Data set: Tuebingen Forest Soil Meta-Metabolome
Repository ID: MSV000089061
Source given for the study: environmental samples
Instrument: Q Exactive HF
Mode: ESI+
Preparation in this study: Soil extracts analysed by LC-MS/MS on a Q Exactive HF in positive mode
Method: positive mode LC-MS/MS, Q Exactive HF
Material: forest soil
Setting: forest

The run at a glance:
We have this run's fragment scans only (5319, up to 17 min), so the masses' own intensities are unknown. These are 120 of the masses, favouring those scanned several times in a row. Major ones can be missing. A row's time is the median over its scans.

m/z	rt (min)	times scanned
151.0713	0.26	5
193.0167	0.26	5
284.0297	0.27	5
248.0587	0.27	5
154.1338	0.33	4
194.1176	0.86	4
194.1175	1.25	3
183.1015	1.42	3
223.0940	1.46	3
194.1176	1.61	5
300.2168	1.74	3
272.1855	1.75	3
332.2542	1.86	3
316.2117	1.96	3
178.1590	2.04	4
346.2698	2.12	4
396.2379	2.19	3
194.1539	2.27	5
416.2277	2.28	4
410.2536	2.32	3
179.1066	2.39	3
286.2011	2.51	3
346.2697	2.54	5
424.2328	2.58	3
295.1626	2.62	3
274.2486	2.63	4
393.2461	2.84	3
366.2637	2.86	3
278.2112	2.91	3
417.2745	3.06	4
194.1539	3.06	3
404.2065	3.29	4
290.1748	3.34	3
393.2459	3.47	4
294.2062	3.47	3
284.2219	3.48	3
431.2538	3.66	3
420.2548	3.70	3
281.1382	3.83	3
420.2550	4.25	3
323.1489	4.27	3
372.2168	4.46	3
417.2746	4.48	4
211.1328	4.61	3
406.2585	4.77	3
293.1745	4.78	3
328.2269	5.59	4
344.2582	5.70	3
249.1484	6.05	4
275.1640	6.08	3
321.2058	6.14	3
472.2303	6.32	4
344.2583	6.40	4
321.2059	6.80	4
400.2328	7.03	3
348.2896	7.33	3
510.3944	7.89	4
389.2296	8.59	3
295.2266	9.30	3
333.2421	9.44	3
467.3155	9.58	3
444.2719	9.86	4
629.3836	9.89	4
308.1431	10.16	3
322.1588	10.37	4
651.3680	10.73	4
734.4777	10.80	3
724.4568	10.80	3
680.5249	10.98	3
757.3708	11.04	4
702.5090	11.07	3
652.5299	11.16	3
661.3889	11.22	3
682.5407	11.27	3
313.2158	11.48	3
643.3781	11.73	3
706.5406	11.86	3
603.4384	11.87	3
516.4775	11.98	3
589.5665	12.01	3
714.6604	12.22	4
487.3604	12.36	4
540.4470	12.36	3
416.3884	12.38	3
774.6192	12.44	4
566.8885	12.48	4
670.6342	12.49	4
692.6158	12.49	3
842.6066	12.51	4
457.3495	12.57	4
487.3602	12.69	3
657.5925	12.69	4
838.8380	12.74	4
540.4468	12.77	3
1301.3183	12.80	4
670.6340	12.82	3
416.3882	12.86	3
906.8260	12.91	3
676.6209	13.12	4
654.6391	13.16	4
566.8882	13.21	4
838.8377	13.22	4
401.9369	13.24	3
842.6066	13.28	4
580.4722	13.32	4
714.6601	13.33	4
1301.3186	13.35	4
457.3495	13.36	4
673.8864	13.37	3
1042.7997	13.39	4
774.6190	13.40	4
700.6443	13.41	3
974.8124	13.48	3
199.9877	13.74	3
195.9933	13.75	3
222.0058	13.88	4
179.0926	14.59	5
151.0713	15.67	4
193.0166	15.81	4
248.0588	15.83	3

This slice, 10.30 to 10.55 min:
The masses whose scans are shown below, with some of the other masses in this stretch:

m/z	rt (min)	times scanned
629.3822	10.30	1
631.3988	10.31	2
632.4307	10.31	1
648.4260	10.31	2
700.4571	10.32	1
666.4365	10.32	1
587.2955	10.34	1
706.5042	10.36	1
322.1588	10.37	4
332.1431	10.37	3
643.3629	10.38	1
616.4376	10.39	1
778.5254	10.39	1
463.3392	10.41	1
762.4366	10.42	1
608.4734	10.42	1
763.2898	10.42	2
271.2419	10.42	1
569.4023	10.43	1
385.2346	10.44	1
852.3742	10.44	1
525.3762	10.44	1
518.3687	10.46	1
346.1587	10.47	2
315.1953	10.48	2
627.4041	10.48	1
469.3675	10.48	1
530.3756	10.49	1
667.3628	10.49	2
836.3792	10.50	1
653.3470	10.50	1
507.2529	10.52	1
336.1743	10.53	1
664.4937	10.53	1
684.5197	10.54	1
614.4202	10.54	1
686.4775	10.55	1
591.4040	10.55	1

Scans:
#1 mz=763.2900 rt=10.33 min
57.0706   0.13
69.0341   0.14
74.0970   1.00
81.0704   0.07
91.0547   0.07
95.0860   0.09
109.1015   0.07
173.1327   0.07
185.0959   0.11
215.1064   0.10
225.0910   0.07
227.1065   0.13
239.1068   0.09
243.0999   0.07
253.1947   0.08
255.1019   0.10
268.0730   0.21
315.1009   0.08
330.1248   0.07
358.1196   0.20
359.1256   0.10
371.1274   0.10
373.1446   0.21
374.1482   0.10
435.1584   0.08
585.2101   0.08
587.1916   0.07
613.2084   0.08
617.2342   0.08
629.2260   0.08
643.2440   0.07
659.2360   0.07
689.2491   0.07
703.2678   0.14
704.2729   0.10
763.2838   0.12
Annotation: Low-mass fragments fit 109.1015 C8H13+, 95.0860 C7H11+, 91.0547 C7H7+, 81.0704 C6H9+.

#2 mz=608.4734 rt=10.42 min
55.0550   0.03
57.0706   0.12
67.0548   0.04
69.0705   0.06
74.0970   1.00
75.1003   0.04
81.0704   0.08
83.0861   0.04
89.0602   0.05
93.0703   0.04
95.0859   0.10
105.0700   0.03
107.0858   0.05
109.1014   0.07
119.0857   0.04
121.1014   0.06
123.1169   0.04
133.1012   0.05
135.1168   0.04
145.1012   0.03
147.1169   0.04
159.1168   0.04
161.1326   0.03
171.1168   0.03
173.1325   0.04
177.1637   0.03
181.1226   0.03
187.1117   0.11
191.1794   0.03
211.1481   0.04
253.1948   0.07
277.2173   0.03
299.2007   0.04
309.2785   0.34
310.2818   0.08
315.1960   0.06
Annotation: Ion formula probably C32H66NO9+. Class: Fatty Acyls. A better scan would help confirm this.
Peak formulas, by exact mass:
  315.1960: C20H27O3+
  309.2785: C20H37O2+
  253.1948: C19H25+
  211.1481: C16H19+
  187.1117: C13H15O+
  119.0857: C9H11+
  109.1014: C8H13+
  107.0858: C8H11+
  95.0859: C7H11+
  93.0703: C7H9+
  83.0861: C6H11+
  81.0704: C6H9+
  69.0705: C5H9+
  57.0706: C4H9+

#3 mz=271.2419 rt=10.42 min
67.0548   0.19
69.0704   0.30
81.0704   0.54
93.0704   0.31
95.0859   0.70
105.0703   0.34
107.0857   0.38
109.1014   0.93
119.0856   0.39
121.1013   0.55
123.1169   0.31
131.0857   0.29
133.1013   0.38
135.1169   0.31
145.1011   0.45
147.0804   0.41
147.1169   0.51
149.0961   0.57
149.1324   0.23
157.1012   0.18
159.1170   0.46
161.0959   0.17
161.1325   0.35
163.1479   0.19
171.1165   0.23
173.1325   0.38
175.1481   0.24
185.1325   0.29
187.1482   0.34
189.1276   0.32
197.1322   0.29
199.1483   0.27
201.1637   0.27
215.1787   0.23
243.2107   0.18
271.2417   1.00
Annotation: Composition C20H31+; not identified further.
Peak formulas, by exact mass:
  271.2417: precursor
  243.2107: C18H27+ (loss of C2H4)
  201.1637: C15H21+ (loss of C5H10)
  199.1483: C15H19+ (loss of C5H12)
  187.1482: C14H19+ (loss of C6H12)
  185.1325: C14H17+ (loss of C6H14)
  175.1481: C13H19+ (loss of C7H12)
  171.1165: C13H15+
  163.1479: C12H19+
  161.1325: C12H17+
  157.1012: C12H13+
  149.1324: C11H17+
  119.0856: C9H11+
  109.1014: C8H13+
  107.0857: C8H11+
  105.0703: C8H9+
  95.0859: C7H11+
  93.0704: C7H9+
  81.0704: C6H9+
  69.0704: C5H9+
  67.0548: C5H7+

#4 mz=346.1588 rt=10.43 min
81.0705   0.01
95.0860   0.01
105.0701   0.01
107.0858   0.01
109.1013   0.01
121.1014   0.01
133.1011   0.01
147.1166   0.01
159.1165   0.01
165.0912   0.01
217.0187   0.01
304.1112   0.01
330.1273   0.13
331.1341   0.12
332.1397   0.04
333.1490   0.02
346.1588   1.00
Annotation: Low-mass fragments fit 165.0912 C10H13O2+, 109.1013 C8H13+, 107.0858 C8H11+, 95.0860 C7H11+, 81.0705 C6H9+.

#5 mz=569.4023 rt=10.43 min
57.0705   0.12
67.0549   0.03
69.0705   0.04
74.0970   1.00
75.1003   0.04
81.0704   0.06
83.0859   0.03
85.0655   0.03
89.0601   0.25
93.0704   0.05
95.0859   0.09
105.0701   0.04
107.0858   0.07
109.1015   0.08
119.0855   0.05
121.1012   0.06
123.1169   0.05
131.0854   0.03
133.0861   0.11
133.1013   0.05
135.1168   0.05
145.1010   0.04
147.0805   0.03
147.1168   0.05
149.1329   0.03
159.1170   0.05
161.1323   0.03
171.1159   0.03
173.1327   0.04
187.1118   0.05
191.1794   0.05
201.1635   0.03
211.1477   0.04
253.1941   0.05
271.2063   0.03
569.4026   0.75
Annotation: Ion formula probably C30H58NaO8+. Another ion of the same compound would help confirm this.

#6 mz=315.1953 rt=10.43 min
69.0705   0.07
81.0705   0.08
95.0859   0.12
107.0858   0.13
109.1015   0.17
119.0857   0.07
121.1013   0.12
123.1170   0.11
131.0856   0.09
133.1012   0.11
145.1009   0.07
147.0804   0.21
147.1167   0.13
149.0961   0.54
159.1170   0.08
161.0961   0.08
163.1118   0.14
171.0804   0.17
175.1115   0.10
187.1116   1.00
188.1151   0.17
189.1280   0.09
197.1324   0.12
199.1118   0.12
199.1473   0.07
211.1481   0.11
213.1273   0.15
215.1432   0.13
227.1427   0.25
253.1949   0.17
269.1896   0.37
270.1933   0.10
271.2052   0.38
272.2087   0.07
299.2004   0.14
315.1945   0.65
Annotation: Tentatively CC(C)c1ccc2c(c1)C(=O)CC1C(C)(C(=O)O)CCCC21C or a related isomer (C20H26O3, [M+H]+). Class: Prenol lipids.
Candidates for C20H26O3 [M+H]+, with the chance of each:
  0.13 CC(C)c1ccc2c(c1)C(=O)CC1C(C)(C(=O)O)CCCC21C
  0.05 CC(C)c1ccc2c(c1)C(=O)CC1C(C)(OC=O)CCCC21C
  0.05 C=C(CO)c1ccc2c(c1)CCC1C(C)(C(=O)O)CCCC21C
  0.77 not listed
Peak formulas, by exact mass:
  315.1945: precursor
  271.2052: C19H27O+ (loss of CO2)
  269.1896: C19H25O+ (loss of CH2O2)
  253.1949: C19H25+ (loss of CH2O3)
  227.1427: C16H19O+ (loss of C4H8O2)
  215.1432: C15H19O+
  213.1273: C15H17O+
  211.1481: C16H19+
  199.1118: C14H15O+
  197.1324: C15H17+
  189.1280: C13H17O+
  187.1116: C13H15O+
  175.1115: C12H15O+
  171.0804: C12H11O+
  163.1118: C11H15O+
  161.0961: C11H13O+
  147.0804: C10H11O+
  119.0857: C9H11+
  109.1015: C8H13+
  107.0858: C8H11+
  95.0859: C7H11+
  81.0705: C6H9+
  69.0705: C5H9+

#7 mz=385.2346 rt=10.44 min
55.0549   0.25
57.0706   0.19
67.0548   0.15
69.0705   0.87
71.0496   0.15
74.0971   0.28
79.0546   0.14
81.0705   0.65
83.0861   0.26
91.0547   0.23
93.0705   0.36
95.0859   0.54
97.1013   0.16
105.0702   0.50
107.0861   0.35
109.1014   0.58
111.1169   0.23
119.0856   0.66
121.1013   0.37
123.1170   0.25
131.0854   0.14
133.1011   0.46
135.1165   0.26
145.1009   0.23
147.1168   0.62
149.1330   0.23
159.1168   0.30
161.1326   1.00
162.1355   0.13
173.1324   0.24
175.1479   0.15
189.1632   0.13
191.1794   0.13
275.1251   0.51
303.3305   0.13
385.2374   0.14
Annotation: Ion formula probably C22H34NaO4+.
Peak formulas, by exact mass:
  385.2374: precursor
  275.1251: C14H20NaO4+
  191.1794: C14H23+
  189.1632: C14H21+
  175.1479: C13H19+
  161.1326: C12H17+
  149.1330: C11H17+
  119.0856: C9H11+
  111.1169: C8H15+
  109.1014: C8H13+
  107.0861: C8H11+
  105.0702: C8H9+
  97.1013: C7H13+
  95.0859: C7H11+
  93.0705: C7H9+
  91.0547: C7H7+
  83.0861: C6H11+
  81.0705: C6H9+
  79.0546: C6H7+
  71.0496: C4H7O+
  69.0705: C5H9+
  67.0548: C5H7+
  57.0706: C4H9+
  55.0549: C4H7+

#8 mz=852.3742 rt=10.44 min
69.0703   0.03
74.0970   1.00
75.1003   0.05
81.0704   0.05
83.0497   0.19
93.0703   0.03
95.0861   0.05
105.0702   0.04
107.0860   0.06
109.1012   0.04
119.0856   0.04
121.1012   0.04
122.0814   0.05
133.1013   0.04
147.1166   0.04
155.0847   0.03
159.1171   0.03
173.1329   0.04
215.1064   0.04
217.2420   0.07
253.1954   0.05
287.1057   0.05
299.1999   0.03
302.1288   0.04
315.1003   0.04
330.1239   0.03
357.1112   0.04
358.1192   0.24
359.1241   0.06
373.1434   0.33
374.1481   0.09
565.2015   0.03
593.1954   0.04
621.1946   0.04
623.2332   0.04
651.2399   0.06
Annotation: Low-mass fragments fit 122.0814 C4H12NO3+, 107.0860 C8H11+, 83.0497 C5H7O+, 81.0704 C6H9+, 74.0970 C4H12N+.

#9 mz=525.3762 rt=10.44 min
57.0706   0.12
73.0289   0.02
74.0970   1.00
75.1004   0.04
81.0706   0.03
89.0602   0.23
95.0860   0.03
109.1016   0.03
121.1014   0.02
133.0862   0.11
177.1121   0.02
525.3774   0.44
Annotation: Ion formula probably C28H54NaO7+. This spectrum alone may not be enough to confirm it. Some main peaks are unassigned, so the spectrum may be mixed.

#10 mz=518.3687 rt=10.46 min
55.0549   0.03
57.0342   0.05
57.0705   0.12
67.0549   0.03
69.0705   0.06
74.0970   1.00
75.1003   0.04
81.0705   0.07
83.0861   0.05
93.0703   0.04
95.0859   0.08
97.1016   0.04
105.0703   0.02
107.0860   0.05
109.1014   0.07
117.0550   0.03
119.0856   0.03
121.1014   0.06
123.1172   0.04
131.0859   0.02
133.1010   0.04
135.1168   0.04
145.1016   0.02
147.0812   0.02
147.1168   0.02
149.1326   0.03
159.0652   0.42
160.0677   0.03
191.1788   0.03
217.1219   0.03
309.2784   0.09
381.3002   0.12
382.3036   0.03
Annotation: Composition C27H52NO8+; not identified further.
Peak formulas, by exact mass:
  381.3002: C23H41O4+
  309.2784: C20H37O2+
  159.0652: C7H11O4+
  109.1014: C8H13+
  107.0860: C8H11+
  95.0859: C7H11+
  93.0703: C7H9+
  83.0861: C6H11+
  81.0705: C6H9+
  69.0705: C5H9+
  57.0705: C4H9+
  57.0342: C3H5O+

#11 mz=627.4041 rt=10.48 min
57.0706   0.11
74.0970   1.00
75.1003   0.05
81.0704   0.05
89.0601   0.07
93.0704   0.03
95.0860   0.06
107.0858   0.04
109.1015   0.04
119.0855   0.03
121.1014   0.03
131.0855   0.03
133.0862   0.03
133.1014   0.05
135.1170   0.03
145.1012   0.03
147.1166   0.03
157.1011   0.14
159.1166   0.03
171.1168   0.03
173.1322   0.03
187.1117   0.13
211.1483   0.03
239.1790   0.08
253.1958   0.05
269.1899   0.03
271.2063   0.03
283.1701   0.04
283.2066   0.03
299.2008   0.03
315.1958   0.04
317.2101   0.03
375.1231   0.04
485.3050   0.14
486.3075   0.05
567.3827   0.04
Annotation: Low-mass fragments fit 157.1011 C12H13+, 95.0860 C7H11+, 89.0601 C4H9O2+, 74.0970 C4H12N+.

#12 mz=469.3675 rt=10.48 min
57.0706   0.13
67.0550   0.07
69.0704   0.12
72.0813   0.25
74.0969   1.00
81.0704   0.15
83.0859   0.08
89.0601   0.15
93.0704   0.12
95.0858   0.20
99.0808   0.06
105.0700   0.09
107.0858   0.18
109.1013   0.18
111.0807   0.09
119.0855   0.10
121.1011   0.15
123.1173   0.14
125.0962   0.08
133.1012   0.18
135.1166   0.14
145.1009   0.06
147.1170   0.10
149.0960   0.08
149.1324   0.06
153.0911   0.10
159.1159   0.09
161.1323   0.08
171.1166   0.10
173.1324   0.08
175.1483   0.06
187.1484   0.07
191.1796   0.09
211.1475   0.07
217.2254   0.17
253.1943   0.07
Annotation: Composition C31H49O3+; not identified further.
Peak formulas, by exact mass:
  211.1475: C16H19+
  191.1796: C14H23+
  187.1484: C14H19+
  175.1483: C13H19+
  171.1166: C13H15+
  161.1323: C12H17+
  153.0911: C9H13O2+
  149.1324: C11H17+
  125.0962: C8H13O+
  119.0855: C9H11+
  111.0807: C7H11O+
  109.1013: C8H13+
  107.0858: C8H11+
  105.0700: C8H9+
  99.0808: C6H11O+
  95.0858: C7H11+
  93.0704: C7H9+
  83.0859: C6H11+
  81.0704: C6H9+
  69.0704: C5H9+
  67.0550: C5H7+
  57.0706: C4H9+

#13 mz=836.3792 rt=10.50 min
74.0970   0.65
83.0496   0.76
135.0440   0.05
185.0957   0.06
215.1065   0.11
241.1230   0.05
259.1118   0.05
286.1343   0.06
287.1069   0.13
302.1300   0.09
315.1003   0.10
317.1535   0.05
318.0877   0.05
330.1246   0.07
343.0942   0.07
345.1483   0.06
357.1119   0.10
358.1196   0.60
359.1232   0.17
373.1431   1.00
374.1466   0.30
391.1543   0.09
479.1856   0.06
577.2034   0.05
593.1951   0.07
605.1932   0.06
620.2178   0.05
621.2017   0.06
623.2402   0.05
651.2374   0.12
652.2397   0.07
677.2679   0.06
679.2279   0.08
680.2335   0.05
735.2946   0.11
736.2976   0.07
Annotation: Low-mass fragments fit 83.0496 C5H7O+, 74.0970 C4H12N+.

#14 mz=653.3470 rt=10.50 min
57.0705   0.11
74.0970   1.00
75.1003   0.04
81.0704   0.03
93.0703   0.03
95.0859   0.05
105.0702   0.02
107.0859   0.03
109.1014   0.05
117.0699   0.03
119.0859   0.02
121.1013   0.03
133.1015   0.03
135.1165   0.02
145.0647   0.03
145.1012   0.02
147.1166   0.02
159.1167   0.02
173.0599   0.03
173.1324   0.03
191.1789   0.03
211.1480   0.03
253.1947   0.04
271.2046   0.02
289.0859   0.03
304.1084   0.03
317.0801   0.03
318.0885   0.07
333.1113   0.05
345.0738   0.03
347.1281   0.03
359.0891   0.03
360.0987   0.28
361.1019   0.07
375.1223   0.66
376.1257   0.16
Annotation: Low-mass fragments fit 95.0859 C7H11+, 74.0970 C4H12N+.

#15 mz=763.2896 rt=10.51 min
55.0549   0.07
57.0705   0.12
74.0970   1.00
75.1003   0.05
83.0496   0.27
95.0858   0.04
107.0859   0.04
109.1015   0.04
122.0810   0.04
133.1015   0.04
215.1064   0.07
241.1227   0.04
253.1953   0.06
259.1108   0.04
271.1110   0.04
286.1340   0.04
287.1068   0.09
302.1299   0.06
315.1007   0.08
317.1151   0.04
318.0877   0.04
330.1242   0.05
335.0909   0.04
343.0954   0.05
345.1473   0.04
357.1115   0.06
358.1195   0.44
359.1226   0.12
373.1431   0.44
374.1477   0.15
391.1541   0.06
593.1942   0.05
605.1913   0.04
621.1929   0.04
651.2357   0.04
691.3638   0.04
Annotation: Low-mass fragments fit 83.0496 C5H7O+, 74.0970 C4H12N+.

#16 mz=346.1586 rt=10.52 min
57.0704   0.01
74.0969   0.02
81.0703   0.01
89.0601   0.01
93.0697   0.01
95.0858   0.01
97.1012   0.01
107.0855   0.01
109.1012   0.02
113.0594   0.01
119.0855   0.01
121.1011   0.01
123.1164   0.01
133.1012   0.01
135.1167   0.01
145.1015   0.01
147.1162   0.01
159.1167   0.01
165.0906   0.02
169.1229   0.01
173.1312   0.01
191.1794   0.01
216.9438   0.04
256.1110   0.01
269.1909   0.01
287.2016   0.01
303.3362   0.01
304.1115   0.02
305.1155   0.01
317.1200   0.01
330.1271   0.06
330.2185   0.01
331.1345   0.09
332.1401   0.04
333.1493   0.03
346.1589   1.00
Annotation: Precursor loses C3H6 to 304.1115. Low-mass fragments fit 119.0855 C9H11+, 113.0594 C6H9O2+, 109.1012 C8H13+, 107.0855 C8H11+, 97.1012 C7H13+, 95.0858 C7H11+, 93.0697 C7H9+, 89.0601 C4H9O2+, 81.0703 C6H9+, 74.0969 C4H12N+, 57.0704 C4H9+.

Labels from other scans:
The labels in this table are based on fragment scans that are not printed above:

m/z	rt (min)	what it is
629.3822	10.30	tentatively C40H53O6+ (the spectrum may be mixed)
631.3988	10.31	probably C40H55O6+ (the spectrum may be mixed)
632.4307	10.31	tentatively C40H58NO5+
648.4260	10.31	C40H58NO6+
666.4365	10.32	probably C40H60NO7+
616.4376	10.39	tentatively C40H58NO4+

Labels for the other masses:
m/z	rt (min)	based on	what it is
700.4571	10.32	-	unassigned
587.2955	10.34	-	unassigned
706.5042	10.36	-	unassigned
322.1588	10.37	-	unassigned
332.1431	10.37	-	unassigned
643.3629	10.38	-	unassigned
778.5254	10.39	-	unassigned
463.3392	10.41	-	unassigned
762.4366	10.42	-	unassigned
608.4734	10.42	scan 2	tentatively C32H66NO9+
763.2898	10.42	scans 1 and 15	unassigned
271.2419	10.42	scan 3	C20H31+
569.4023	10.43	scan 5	tentatively C30H58NaO8+
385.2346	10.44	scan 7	tentatively C22H34NaO4+
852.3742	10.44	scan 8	unassigned
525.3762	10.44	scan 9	tentatively C28H54NaO7+ (the spectrum may be mixed)
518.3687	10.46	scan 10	C27H52NO8+
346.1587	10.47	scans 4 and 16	unassigned
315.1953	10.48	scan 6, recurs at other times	tentatively CC(C)c1ccc2c(c1)C(=O)CC1C(C)(C(=O)O)CCCC21C or an isomer, C20H26O3 [M+H]+ (perhaps background, or a peak's tail)
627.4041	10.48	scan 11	unassigned
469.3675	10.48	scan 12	C31H49O3+
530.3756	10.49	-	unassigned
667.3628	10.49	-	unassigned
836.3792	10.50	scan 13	unassigned
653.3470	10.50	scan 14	unassigned
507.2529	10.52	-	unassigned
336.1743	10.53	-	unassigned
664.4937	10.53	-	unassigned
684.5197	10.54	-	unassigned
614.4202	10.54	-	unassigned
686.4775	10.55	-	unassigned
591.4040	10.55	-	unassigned